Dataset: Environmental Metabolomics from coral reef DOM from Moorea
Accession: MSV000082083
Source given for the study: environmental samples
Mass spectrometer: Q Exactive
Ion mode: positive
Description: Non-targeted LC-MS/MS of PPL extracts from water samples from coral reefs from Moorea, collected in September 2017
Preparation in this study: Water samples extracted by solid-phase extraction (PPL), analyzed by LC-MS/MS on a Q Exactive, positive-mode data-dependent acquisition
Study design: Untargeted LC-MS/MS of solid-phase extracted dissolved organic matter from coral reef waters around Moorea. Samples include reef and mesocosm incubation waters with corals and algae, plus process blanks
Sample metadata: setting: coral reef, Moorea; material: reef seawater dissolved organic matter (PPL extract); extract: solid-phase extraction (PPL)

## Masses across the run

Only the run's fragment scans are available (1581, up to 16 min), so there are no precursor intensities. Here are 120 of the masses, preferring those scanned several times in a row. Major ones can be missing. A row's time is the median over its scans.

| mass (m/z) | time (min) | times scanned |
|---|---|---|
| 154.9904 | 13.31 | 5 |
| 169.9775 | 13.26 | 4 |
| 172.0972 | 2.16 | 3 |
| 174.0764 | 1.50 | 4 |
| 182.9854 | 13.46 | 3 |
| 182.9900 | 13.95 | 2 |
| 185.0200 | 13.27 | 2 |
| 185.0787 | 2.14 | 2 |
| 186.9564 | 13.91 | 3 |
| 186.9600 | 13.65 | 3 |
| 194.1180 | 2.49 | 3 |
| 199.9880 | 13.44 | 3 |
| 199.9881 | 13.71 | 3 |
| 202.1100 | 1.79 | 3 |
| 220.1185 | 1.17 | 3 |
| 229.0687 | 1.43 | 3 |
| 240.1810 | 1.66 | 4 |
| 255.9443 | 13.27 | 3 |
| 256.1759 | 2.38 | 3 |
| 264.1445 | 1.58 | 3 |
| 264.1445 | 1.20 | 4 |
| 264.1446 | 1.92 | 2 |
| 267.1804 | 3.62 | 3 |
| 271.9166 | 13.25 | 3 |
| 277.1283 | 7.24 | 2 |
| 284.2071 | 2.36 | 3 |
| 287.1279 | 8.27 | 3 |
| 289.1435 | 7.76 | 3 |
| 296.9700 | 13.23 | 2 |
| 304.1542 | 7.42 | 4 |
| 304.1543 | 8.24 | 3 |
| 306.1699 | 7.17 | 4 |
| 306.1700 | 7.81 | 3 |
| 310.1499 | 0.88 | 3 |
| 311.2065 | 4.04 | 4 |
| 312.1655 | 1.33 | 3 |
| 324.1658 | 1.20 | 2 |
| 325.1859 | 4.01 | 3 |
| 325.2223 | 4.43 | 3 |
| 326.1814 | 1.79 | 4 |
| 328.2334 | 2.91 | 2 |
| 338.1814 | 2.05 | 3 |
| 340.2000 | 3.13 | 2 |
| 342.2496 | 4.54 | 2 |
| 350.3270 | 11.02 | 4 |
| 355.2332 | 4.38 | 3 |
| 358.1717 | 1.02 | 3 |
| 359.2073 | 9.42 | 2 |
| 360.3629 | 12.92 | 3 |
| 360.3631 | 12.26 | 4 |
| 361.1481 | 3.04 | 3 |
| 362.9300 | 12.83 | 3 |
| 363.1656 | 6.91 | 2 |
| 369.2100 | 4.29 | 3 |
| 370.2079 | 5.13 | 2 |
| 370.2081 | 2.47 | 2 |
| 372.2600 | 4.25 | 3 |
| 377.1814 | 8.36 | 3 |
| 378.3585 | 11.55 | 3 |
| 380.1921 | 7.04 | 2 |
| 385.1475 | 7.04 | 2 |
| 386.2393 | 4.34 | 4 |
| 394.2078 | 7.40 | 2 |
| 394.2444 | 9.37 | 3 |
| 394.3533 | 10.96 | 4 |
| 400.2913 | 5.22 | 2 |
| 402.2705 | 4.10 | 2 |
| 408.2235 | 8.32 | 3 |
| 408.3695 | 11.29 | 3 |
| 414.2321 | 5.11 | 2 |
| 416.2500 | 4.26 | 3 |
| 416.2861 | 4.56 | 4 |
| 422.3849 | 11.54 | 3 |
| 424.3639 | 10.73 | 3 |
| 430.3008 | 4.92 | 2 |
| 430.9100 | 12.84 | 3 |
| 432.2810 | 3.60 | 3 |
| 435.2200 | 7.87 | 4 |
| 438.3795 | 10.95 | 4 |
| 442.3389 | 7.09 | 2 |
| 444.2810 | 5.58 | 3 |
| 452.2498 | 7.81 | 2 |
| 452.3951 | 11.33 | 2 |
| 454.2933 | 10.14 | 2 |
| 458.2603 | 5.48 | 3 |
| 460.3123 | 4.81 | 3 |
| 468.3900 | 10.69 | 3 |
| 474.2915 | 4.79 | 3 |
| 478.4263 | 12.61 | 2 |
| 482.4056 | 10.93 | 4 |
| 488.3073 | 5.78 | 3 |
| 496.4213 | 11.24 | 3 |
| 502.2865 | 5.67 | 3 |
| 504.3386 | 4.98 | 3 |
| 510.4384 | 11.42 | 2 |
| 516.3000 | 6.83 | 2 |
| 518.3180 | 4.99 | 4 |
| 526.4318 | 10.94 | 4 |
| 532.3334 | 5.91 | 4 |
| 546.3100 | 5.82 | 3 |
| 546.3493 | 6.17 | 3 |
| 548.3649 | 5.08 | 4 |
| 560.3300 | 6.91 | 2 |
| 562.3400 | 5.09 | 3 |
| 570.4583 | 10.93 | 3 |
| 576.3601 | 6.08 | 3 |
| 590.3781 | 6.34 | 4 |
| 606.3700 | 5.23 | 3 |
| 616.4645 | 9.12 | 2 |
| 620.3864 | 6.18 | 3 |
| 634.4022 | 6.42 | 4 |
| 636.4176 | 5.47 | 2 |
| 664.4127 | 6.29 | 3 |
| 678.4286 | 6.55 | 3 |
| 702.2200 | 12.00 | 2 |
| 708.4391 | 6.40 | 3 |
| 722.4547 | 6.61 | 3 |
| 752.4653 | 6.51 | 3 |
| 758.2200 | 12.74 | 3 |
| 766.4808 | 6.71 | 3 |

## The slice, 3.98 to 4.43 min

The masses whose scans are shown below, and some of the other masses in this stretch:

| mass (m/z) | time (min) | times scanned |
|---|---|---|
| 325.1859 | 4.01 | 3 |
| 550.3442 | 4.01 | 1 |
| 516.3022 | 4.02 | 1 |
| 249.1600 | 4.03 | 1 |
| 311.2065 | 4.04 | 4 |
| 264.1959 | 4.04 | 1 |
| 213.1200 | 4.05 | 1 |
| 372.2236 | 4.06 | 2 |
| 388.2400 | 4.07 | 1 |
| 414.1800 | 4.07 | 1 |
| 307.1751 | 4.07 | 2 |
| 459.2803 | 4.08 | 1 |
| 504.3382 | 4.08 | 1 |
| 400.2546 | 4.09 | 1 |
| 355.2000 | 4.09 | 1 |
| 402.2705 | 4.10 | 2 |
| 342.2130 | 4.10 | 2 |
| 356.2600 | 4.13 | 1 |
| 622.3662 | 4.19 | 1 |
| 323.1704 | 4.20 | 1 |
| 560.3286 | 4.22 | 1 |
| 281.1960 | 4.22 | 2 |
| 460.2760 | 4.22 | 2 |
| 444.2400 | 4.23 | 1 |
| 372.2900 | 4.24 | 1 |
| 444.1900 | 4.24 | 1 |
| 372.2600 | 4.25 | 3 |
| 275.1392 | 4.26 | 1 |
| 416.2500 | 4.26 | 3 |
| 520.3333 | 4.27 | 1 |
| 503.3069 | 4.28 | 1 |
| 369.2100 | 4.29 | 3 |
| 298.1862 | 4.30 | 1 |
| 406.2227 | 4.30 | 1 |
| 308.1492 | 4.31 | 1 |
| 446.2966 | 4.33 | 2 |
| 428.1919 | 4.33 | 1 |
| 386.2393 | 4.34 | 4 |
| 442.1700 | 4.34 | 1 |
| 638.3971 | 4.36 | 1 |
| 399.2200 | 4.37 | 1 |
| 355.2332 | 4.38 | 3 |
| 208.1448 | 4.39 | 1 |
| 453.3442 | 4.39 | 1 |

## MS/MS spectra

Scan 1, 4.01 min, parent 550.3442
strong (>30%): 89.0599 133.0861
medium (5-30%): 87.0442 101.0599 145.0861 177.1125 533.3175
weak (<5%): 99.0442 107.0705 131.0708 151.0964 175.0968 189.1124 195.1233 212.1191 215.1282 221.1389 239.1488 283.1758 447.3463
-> [M+NH4]+ of C23H48O13; a weak lead is OCCOCCOCCOCC(COCCOCCO)(COCCOCCO)COCCOCCO or something close to it. Estimated probability 0.52.
Peak assignments:
- 87.0442 = C4H7O2+
- 89.0599 = C4H9O2+
- 101.0599 = C5H9O2+
- 145.0861 = C7H13O3+
- 177.1125 = C8H17O4+
- 189.1124 = C9H17O4+
- 195.1233 = C8H19O5+
- 239.1488 = C10H23O6+
- 283.1758 = C12H27O7+
- 533.3175 = C23H49O13+ (loss of NH3)

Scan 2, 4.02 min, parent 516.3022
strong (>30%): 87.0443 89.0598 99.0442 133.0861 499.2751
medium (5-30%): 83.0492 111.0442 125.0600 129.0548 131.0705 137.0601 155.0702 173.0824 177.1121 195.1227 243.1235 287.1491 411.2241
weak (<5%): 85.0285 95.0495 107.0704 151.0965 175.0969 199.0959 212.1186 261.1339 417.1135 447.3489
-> Best ion formula, uncertain: C22H46NO12+. Estimated probability 0.69.
Peak assignments:
- 83.0492 = C5H7O+
- 85.0285 = C4H5O2+
- 87.0443 = C4H7O2+
- 89.0598 = C4H9O2+
- 95.0495 = C6H7O+
- 99.0442 = C5H7O2+
- 111.0442 = C6H7O2+
- 125.0600 = C7H9O2+
- 129.0548 = C6H9O3+
- 131.0705 = C6H11O3+
- 137.0601 = C8H9O2+
- 155.0702 = C8H11O3+
- 177.1121 = C8H17O4+
- 195.1227 = C8H19O5+
- 199.0959 = C10H15O4+
- 243.1235 = C12H19O5+
- 411.2241 = C18H35O10+ (loss of C4H11NO2)
- 499.2751 = C22H43O12+ (loss of NH3)
Chance of each structure for C22H42O12 [M+NH4]+:
- 0.28 OCCOCCOCCOCCOC1COC2C(OCCOCCOCCOCCO)COC12
- 0.06 O=C(CCCCC(=O)OCCOCCOCCOCCO)OCCOCCOCCOCCO
- 0.03 OCCOCCOCCOCCOCCOC1COC2C(OCCOCCOCCO)COC12 (in silico)
- 0.63 not listed

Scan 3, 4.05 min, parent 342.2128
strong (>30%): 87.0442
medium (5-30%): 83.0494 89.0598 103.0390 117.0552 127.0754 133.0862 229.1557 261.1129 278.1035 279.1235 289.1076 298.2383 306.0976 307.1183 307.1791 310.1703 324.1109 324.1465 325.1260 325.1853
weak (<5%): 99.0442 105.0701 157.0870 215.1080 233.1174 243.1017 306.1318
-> Likely formula C14H28O8 ([M+NH4]+, ion C14H32NO8+). A better scan would help confirm this. Estimated probability 0.92.
Peak assignments:
- 83.0494 = C5H7O+
- 87.0442 = C4H7O2+
- 89.0598 = C4H9O2+
- 103.0390 = C4H7O3+
- 117.0552 = C5H9O3+
- 127.0754 = C7H11O2+
- 325.1853 = C14H29O8+ (loss of NH3)
Chance of each structure for C14H28O8 [M+NH4]+:
- 0.31 formylmethyl hexaethylene glycol, O=CCOCCOCCOCCOCCOCCOCCO
- 0.05 O=C(O)CCCOCCOCCOCCOCCOCCO (in silico)
- 0.64 not listed

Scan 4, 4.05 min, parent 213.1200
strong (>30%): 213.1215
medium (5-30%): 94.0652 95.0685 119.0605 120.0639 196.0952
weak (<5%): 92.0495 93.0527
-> Unassigned.

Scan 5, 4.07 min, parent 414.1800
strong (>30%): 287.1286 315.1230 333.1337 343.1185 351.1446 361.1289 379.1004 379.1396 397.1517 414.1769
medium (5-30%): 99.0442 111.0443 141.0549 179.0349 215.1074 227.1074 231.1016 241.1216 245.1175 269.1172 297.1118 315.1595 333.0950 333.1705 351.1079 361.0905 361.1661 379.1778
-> Reads as metal adduct ion. Estimated probability 0.75.

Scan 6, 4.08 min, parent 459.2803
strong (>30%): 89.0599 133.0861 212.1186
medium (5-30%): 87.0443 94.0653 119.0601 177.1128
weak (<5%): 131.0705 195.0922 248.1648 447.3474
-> Likely decaethylene glycol, OCCOCCOCCOCCOCCOCCOCCOCCOCCOCCO (C20H42O11, [M+H]+). Estimated probability 0.74. Class: Organooxygen compounds.
Peak assignments:
- 87.0443 = C4H7O2+
- 89.0599 = C4H9O2+ (piece *CCOCCO)
- 177.1128 = C8H17O4+ (piece *CCOCCOCCOCCO)
Chance of each structure for C20H42O11 [M+H]+:
- 0.74 decaethylene glycol, OCCOCCOCCOCCOCCOCCOCCOCCOCCOCCO
- 0.26 not listed

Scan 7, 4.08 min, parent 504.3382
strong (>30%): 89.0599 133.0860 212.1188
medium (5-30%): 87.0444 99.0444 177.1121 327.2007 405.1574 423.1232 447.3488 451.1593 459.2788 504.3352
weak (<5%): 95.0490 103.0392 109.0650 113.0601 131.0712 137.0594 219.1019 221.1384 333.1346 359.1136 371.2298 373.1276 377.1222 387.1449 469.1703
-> Best ion formula, uncertain: C22H50NO11+. Estimated probability 0.58.
Peak assignments:
- 87.0444 = C4H7O2+
- 89.0599 = C4H9O2+
- 95.0490 = C6H7O+
- 99.0444 = C5H7O2+
- 109.0650 = C7H9O+
- 137.0594 = C8H9O2+
- 177.1121 = C8H17O4+
- 221.1384 = C10H21O5+
- 327.2007 = C14H31O8+ (loss of C8H19NO3)
- 504.3352 = C22H50NO11+ (precursor)
Chance of each structure for C22H46O11 [M+NH4]+:
- 0.24 CCOCCOCCOCCOCCOCCOCCOCCOCCOCCOCCO
- 0.76 not listed

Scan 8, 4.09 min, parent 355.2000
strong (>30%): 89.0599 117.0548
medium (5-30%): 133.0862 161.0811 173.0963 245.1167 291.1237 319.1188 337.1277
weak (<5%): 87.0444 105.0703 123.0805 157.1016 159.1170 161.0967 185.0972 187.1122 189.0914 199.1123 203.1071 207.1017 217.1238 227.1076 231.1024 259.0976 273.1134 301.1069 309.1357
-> Low-mass fragments fit 161.0811 C7H13O4+, 117.0548 C5H9O3+, 89.0599 C4H9O2+. Commonly read as 89.0599 (polyethylene glycol unit), though other structures fit.

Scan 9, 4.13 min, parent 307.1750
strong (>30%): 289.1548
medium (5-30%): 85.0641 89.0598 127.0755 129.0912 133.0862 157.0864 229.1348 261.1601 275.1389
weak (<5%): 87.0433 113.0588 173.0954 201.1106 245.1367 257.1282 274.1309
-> Low-mass fragments fit 157.0864 C8H13O3+, 129.0912 C7H13O2+, 127.0755 C7H11O2+, 89.0598 C4H9O2+.

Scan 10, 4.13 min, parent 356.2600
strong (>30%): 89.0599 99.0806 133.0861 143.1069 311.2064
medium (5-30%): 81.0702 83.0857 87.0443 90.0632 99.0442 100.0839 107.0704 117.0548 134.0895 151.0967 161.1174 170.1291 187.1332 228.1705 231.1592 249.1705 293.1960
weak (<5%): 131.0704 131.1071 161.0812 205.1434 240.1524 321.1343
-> Low-mass fragments fit 151.0967 C6H15O4+, 143.1069 C8H15O2+, 117.0548 C5H9O3+, 107.0704 C4H11O3+, 99.0806 C6H11O+, 99.0442 C5H7O2+, 89.0599 C4H9O2+, 87.0443 C4H7O2+, 83.0857 C6H11+, 81.0702 C6H9+. Commonly read as 89.0599 (polyethylene glycol unit), though other structures fit.

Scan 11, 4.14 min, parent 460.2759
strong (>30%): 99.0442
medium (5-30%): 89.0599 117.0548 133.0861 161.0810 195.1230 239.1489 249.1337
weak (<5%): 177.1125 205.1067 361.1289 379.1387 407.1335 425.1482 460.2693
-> Likely formula C19H38O11 ([M+NH4]+, ion C19H42NO11+). Estimated probability 0.87.
Peak assignments:
- 89.0599 = C4H9O2+
- 99.0442 = C5H7O2+
- 117.0548 = C5H9O3+
- 161.0810 = C7H13O4+
- 195.1230 = C8H19O5+
- 239.1489 = C10H23O6+
- 249.1337 = C11H21O6+

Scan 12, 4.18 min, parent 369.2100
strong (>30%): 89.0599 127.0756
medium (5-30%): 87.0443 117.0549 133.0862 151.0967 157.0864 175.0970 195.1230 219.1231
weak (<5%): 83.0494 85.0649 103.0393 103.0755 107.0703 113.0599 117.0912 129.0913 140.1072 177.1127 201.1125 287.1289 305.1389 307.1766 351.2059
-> Tentative formulas, best first: C20H33O4S+, score 0.26. Low-mass fragments fit 157.0864 C8H13O3+, 151.0967 C6H15O4+, 127.0756 C7H11O2+, 117.0549 C5H9O3+, 89.0599 C4H9O2+, 87.0443 C4H7O2+. Commonly read as 89.0599 (polyethylene glycol unit), though other structures fit.

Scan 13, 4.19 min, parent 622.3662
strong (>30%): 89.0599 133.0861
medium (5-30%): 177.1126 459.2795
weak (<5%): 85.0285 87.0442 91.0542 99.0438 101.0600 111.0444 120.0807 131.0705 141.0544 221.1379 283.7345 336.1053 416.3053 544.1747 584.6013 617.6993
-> Likely formula C26H52O15 ([M+NH4]+, ion C26H56NO15+). Estimated probability 0.72. Class: Organooxygen compounds.
Peak assignments:
- 87.0442 = C4H7O2+
- 89.0599 = C4H9O2+
- 177.1126 = C8H17O4+
- 459.2795 = C20H43O11+ (loss of C6H13NO4)
Chance of each structure for C26H52O15 [M+NH4]+:
- 0.10 CC1OC(OCCOCCOCCOCCOCCOCCOCCOCCOCCOCCO)C(O)C(O)C1O (in silico)
- 0.03 OCCOCCOCCOCCOCCOCCOCCOCCOCCOCCOC1CC(O)C(O)C(CO)O1 (in silico)
- 0.87 not listed

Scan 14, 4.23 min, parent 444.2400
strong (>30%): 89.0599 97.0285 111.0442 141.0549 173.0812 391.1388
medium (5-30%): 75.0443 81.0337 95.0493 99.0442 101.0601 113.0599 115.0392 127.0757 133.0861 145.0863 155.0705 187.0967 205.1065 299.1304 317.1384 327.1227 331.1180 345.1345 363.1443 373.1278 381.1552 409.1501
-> Tentative formulas, best first: C25H34NO6+, score 0.10. Low-mass fragments fit 173.0812 C8H13O4+, 155.0705 C8H11O3+, 145.0863 C7H13O3+, 141.0549 C7H9O3+, 127.0757 C7H11O2+, 115.0392 C5H7O3+, 113.0599 C6H9O2+, 111.0442 C6H7O2+, 101.0601 C5H9O2+, 99.0442 C5H7O2+, 97.0285 C5H5O2+, 95.0493 C6H7O+, 89.0599 C4H9O2+, 81.0337 C5H5O+, 75.0443 C3H7O2+. Commonly read as 89.0599 (polyethylene glycol unit), though other structures fit.

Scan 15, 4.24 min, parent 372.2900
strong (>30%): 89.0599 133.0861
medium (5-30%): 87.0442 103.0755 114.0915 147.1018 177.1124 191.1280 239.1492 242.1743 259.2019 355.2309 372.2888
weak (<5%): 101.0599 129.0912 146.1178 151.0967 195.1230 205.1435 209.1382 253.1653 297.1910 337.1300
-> Low-mass fragments fit 147.1018 C7H15O3+, 114.0915 C6H12NO+, 103.0755 C5H11O2+, 89.0599 C4H9O2+, 87.0442 C4H7O2+. Commonly read as 89.0599 (polyethylene glycol unit), though other structures fit.

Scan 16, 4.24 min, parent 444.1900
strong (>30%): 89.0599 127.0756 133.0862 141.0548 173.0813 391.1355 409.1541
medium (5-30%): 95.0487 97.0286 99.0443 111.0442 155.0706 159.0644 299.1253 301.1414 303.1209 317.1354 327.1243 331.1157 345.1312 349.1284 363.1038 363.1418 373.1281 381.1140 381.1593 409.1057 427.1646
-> Tentative formulas, best first: C19H31N3O7P+, score 0.57; C20H31ClN3O6+, score 0.08. Top candidate: [M+H]+ of C19H30N3O7P. If C19H31N3O7P+: peaks explained: 427.1646 C19H28N2O7P+, 409.1541 C19H26N2O6P+, 301.1414 C11H26O7P+, 299.1253 C11H24O7P+, 173.0813 C8H13O4+, 155.0706 C8H11O3+, 141.0548 C7H9O3+, 127.0756 C7H11O2+, 111.0442 C6H7O2+, 99.0443 C5H7O2+, 97.0286 C5H5O2+, 95.0487 C6H7O+, 89.0599 C4H9O2+. Losses from the precursor: NH3 to 427.1646.

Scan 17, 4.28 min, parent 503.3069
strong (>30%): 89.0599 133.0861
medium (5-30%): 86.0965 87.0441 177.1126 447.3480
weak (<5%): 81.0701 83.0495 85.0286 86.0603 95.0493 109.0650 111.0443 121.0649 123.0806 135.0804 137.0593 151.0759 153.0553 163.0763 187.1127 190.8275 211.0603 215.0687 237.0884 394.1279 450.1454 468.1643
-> Likely undecaethylene glycol, OCCOCCOCCOCCOCCOCCOCCOCCOCCOCCOCCO (C22H46O12, [M+H]+). Estimated probability 0.82. Class: Organooxygen compounds.
Peak assignments:
- 87.0441 = C4H7O2+
- 89.0599 = C4H9O2+ (piece *CCOCCO)
- 95.0493 = C6H7O+
- 177.1126 = C8H17O4+ (piece *CCOCCOCCOCCO)
Chance of each structure for C22H46O12 [M+H]+:
- 0.82 undecaethylene glycol, OCCOCCOCCOCCOCCOCCOCCOCCOCCOCCOCCO
- 0.18 not listed

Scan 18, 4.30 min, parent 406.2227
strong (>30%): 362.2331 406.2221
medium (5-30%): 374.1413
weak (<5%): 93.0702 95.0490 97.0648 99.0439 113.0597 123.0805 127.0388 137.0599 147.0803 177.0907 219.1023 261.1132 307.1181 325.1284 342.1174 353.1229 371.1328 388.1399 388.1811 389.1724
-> Best ion formula, uncertain: C22H32NO6+. A better scan would help confirm this. Estimated probability 0.70.
Peak assignments:
- 95.0490 = C6H7O+
- 362.2331 = C21H32NO4+ (loss of CO2)
- 406.2221 = C22H32NO6+ (precursor)

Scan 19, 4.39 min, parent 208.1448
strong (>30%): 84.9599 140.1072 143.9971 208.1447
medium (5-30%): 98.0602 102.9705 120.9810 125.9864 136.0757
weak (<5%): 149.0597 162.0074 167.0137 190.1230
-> Low-mass fragments fit 140.1072 C8H14NO+, 136.0757 C8H10NO+, 98.0602 C5H8NO+.

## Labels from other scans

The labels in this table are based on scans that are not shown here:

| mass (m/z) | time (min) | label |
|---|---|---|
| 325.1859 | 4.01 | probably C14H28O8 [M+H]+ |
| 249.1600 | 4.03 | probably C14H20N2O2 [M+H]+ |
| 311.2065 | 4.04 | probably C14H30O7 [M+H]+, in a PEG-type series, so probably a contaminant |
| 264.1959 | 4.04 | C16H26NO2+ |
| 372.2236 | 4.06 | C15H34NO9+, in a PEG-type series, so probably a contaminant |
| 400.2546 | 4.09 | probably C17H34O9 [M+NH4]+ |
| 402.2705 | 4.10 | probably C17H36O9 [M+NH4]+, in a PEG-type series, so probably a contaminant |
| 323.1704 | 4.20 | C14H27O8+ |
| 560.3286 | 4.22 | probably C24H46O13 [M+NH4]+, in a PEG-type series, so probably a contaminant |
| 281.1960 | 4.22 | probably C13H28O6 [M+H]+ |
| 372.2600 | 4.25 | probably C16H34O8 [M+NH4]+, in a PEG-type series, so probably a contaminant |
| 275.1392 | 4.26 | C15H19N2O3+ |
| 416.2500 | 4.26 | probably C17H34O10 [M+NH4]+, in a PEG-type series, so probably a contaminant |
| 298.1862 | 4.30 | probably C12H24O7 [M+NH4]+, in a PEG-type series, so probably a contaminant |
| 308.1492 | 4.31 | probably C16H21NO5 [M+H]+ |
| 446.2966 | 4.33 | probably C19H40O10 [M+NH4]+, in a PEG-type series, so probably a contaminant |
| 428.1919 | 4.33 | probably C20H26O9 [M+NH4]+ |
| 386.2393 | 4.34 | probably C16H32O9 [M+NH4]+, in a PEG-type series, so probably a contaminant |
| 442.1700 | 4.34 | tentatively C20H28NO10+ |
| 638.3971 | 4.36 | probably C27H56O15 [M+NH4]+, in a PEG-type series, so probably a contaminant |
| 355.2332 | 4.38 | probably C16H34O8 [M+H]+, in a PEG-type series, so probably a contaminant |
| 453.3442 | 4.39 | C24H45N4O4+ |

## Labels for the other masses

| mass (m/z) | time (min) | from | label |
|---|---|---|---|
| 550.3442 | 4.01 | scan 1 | tentatively OCCOCCOCCOCC(COCCOCCO)(COCCOCCO)COCCOCCO or an isomer, C23H48O13 [M+NH4]+, usually a lab contaminant |
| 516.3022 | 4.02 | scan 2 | tentatively C22H46NO12+, in a PEG-type series, so probably a contaminant |
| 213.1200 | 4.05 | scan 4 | no label |
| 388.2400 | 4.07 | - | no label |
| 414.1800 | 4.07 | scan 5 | probably a metal adduct ion |
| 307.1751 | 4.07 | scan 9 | no label |
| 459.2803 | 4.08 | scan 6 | likely decaethylene glycol, C20H42O11 [M+H]+, usually a lab contaminant |
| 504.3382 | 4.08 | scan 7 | tentatively C22H50NO11+, in a PEG-type series, so probably a contaminant |
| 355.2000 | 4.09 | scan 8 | no label |
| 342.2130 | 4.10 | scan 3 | probably C14H28O8 [M+NH4]+, in a PEG-type series, so probably a contaminant |
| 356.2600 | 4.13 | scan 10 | no label |
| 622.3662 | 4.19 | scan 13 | probably C26H52O15 [M+NH4]+ |
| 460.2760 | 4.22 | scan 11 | probably C19H38O11 [M+NH4]+, in a PEG-type series, so probably a contaminant |
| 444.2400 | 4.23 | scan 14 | no label |
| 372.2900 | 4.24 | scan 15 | no label |
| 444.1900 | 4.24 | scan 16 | no label |
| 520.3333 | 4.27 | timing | probably [M+NH4]+ of the molecule that gives 503.3069 (likely undecaethylene glycol), usually a lab contaminant |
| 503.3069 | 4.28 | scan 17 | likely undecaethylene glycol, C22H46O12 [M+H]+, usually a lab contaminant |
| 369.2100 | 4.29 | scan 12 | no label |
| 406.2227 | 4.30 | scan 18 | tentatively C22H32NO6+ |
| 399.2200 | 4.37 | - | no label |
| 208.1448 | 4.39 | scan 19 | no label |

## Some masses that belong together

- At 4.28 min, 2 masses probably come from one molecule, likely undecaethylene glycol (C22H46O12), usually a lab contaminant: 503.3069 [M+H]+ and 520.3333 [M+NH4]+.